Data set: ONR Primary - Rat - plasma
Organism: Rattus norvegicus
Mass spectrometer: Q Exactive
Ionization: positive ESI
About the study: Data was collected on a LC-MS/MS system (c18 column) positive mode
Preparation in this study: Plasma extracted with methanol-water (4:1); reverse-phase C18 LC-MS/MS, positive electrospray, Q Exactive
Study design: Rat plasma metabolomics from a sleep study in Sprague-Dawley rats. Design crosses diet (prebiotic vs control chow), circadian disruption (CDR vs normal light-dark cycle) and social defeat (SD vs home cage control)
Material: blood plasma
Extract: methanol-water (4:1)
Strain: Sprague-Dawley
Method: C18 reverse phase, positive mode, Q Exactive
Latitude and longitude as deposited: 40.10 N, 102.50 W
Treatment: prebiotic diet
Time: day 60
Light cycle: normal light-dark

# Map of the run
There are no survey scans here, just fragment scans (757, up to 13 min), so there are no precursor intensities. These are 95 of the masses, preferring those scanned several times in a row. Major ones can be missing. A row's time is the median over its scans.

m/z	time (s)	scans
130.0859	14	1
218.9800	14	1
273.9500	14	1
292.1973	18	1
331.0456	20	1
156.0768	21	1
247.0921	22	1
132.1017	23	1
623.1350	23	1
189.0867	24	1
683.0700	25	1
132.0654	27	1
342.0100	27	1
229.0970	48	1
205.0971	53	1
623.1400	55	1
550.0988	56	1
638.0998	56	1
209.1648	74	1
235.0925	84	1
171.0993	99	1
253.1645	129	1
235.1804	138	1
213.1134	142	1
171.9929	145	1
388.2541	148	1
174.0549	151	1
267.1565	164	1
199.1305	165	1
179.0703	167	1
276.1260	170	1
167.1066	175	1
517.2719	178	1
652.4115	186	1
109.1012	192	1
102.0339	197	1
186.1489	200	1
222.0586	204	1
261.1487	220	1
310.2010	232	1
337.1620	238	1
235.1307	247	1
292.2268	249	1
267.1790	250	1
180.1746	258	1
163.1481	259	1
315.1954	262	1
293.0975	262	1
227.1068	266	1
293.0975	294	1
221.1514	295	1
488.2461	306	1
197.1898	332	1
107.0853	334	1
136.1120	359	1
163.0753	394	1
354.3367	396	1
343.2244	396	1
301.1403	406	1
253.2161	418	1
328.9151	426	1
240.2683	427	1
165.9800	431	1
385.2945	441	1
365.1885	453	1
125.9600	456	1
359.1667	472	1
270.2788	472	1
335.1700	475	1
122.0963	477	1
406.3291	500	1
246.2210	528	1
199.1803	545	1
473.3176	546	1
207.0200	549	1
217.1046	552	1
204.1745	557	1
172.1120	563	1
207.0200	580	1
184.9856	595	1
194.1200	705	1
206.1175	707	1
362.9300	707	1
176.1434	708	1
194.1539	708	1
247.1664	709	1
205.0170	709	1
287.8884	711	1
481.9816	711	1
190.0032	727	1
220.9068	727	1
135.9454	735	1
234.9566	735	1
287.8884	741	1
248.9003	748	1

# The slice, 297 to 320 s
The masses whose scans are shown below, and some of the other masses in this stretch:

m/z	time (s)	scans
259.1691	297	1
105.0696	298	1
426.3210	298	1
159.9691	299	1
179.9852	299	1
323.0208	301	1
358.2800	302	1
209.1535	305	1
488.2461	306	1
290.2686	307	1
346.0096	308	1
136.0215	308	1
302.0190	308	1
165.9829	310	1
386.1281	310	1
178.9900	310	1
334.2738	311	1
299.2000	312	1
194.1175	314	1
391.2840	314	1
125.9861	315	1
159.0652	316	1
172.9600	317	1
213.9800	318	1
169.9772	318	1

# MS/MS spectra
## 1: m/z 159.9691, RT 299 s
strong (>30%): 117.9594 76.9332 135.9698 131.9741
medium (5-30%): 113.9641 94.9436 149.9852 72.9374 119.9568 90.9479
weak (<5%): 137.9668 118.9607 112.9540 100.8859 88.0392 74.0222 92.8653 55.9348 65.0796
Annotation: Likely inorganic or metal-containing ion. Estimated probability 0.80.

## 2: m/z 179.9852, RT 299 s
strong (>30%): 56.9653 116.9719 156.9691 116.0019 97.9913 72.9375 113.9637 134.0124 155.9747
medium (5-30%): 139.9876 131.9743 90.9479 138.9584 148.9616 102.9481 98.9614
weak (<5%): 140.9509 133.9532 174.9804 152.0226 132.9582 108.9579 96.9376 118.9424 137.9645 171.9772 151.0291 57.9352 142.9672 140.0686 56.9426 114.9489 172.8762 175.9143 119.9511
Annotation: Likely inorganic or metal-containing ion. Estimated probability 0.80.

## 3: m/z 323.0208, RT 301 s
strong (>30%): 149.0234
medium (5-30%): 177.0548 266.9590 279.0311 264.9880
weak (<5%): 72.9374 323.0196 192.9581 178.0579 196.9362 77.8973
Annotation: Neutral losses: C4H8 to 266.9590. Formula candidates: C8H12N4O6PS+, score 0.17. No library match.

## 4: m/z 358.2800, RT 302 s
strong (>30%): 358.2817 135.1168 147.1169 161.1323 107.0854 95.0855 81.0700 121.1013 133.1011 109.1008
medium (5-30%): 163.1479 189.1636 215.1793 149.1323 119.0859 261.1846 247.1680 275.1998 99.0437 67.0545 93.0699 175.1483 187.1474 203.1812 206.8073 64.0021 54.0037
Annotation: By mass alone: 149.1323 C11H17+, 147.1169 C11H15+, 135.1168 C10H15+, 133.1011 C10H13+, 121.1013 C9H13+, 119.0859 C9H11+, 109.1008 C8H13+, 107.0854 C8H11+, 99.0437 C5H7O2+, 95.0855 C7H11+, 93.0699 C7H9+, 81.0700 C6H9+, 67.0545 C5H7+. No formula scored well. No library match.

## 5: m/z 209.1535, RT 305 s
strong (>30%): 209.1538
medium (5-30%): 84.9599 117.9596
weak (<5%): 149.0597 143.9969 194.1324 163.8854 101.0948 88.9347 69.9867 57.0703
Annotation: Best ion formula, uncertain: C13H21O2+. This scan alone may not settle the call.

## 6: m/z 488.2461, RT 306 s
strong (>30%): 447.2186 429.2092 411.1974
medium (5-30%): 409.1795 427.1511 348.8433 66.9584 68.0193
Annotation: Formula candidates: C27H38NO5S+, score 0.30. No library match.

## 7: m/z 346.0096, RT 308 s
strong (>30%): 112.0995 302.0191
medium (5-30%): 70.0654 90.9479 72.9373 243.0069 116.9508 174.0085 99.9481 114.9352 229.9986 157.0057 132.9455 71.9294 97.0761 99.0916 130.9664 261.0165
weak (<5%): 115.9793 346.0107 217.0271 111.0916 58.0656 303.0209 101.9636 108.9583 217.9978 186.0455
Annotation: Probably not a sample metabolite as such: iron adduct ion, FeC10H14N2O8+. Estimated probability 0.67.

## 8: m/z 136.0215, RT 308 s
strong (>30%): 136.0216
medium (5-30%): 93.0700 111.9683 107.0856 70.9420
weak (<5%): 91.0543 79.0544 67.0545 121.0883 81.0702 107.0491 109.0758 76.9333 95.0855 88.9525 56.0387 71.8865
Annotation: No formula scored well. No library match.

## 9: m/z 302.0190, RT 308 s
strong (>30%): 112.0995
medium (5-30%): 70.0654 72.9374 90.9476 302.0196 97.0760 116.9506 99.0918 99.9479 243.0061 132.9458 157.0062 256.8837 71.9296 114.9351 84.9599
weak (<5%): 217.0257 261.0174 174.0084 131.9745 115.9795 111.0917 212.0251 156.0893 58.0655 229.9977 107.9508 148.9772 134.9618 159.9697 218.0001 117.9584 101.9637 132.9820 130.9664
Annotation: By mass alone: 99.0918 C5H11N2+, 97.0760 C5H9N2+, 70.0654 C4H8N+. No formula scored well. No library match.

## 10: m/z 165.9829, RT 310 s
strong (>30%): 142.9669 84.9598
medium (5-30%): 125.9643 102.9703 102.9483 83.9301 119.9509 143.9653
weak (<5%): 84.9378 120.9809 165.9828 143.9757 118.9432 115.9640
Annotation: Likely inorganic or metal-containing ion. Estimated probability 0.80.

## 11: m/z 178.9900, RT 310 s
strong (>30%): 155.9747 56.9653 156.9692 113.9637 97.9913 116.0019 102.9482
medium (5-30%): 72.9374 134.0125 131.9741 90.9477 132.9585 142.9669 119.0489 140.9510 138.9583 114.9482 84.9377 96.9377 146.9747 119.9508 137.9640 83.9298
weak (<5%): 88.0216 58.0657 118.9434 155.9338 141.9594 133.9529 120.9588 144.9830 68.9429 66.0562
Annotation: Likely inorganic or metal-containing ion. Estimated probability 0.80.

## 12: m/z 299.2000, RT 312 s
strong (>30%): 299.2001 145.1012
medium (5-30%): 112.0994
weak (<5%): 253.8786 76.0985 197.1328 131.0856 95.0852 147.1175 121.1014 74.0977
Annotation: Best ion formula, uncertain: C20H27O2+. Estimated probability 0.81.
Structure candidates, most likely first:
- CC(C)(O)c1ccc2c(c1)CCC1C(C)(C(=O)O)CCCC21C as [M+H-H2O]+ 0.26
- C=CCc1ccc2c(c1)CCC1C(C)(C(=O)O)CCCC21C as [M+H]+ 0.04
- C=C(C)c1ccc2c(c1)CCC1C(C)(C(=O)O)CCCC21C as [M+H]+ 0.04
- none of these 0.66
Assigned peaks:
- 95.0852 = C7H11+
- 131.0856 = C10H11+
- 145.1012 = C11H13+
- 147.1175 = C11H15+
- 197.1328 = C15H17+
- 299.2001 = C20H27O2+ precursor

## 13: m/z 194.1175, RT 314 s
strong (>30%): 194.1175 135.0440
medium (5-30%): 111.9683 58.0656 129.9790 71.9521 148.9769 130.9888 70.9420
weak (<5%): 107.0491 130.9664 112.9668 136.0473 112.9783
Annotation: Tentatively (4-carboxyphenyl)methyl-trimethylazanium, C[N+](C)(C)Cc1ccc(C(=O)O)cc1 (C11H16NO2, [M]+). Estimated probability 0.53.
Structure candidates for C11H16NO2 [M]+, most likely first:
- (4-carboxyphenyl)methyl-trimethylazanium, C[N+](C)(C)Cc1ccc(C(=O)O)cc1 0.53
- none of these 0.47
Assigned peaks:
- 58.0656 = C3H8N+
- 107.0491 = C7H7O+ (C4H9NO lost)
- 135.0440 = C8H7O2+ (C3H9N lost)
- 194.1175 = C11H16NO2+ precursor

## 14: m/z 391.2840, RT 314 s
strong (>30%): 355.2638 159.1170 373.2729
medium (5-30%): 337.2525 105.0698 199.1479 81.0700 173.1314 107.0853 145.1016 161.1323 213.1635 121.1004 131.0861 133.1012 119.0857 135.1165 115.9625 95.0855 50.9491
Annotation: Ion formula C24H39O4+; adduct and structure open. Estimated probability 1.00. Class: Steroids and steroid derivatives.
Assigned peaks:
- 81.0700 = C6H9+
- 95.0855 = C7H11+
- 105.0698 = C8H9+
- 107.0853 = C8H11+
- 119.0857 = C9H11+
- 121.1004 = C9H13+
- 131.0861 = C10H11+
- 133.1012 = C10H13+
- 135.1165 = C10H15+
- 145.1016 = C11H13+
- 159.1170 = C12H15+
- 161.1323 = C12H17+
- 199.1479 = C15H19+
- 213.1635 = C16H21+
- 337.2525 = C24H33O+ (3 H2O lost)
- 355.2638 = C24H35O2+ (2 H2O lost)
- 373.2729 = C24H37O3+ (H2O lost)

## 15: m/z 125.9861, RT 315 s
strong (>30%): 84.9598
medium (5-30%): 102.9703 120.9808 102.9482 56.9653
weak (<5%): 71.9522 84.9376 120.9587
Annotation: Likely inorganic or metal-containing ion. Estimated probability 0.80.

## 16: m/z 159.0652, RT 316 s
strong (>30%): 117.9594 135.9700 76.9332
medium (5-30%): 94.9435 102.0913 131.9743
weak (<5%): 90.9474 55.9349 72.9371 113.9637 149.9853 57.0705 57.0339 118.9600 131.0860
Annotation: Likely inorganic or metal-containing ion. Estimated probability 0.80.

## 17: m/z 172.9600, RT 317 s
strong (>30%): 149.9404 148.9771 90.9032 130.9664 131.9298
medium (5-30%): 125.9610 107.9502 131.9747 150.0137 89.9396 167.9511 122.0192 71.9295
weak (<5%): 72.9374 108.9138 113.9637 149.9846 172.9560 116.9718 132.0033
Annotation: Likely inorganic or metal-containing ion. Estimated probability 0.80.

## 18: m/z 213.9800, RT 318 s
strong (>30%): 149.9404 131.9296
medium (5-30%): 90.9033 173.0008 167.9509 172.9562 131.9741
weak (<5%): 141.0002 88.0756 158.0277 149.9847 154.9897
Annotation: Likely inorganic or metal-containing ion. Estimated probability 0.80.

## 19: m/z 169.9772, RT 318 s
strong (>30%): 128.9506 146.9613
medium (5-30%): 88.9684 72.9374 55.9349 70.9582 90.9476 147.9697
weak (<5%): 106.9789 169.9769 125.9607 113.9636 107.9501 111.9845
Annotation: Likely inorganic or metal-containing ion. Estimated probability 0.80.

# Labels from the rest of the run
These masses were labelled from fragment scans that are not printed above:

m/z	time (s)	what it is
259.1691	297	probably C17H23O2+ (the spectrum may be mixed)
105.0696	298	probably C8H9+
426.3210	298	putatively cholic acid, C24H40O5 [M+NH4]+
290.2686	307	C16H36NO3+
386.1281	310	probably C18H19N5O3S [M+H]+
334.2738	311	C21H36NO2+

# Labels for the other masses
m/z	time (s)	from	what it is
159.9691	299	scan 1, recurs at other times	probably an inorganic or metal-containing ion (perhaps background, or a peak's tail)
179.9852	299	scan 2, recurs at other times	probably an inorganic or metal-containing ion (perhaps background, or a peak's tail)
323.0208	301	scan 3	unknown
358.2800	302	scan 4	unknown
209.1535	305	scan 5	tentatively C13H21O2+
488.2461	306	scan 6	unknown
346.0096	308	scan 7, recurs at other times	probably an iron adduct ion (perhaps background, or a peak's tail)
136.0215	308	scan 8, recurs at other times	unknown (perhaps background, or a peak's tail)
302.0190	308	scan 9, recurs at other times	unknown (perhaps background, or a peak's tail)
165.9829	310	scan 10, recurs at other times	probably an inorganic or metal-containing ion (perhaps background, or a peak's tail)
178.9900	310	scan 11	probably an inorganic or metal-containing ion
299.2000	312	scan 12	tentatively C20H27O2+
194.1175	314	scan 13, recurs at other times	tentatively (4-carboxyphenyl)methyl-trimethylazanium, C11H16NO2 [M]+, usually a lab contaminant (perhaps background, or a peak's tail)
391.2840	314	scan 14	C24H39O4+
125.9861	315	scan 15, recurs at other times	probably an inorganic or metal-containing ion (perhaps background, or a peak's tail)
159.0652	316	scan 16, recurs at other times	probably an inorganic or metal-containing ion (perhaps background, or a peak's tail)
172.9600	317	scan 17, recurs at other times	probably an inorganic or metal-containing ion (perhaps background, or a peak's tail)
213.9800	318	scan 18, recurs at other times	probably an inorganic or metal-containing ion (perhaps background, or a peak's tail)
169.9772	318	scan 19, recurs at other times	probably an inorganic or metal-containing ion (perhaps background, or a peak's tail)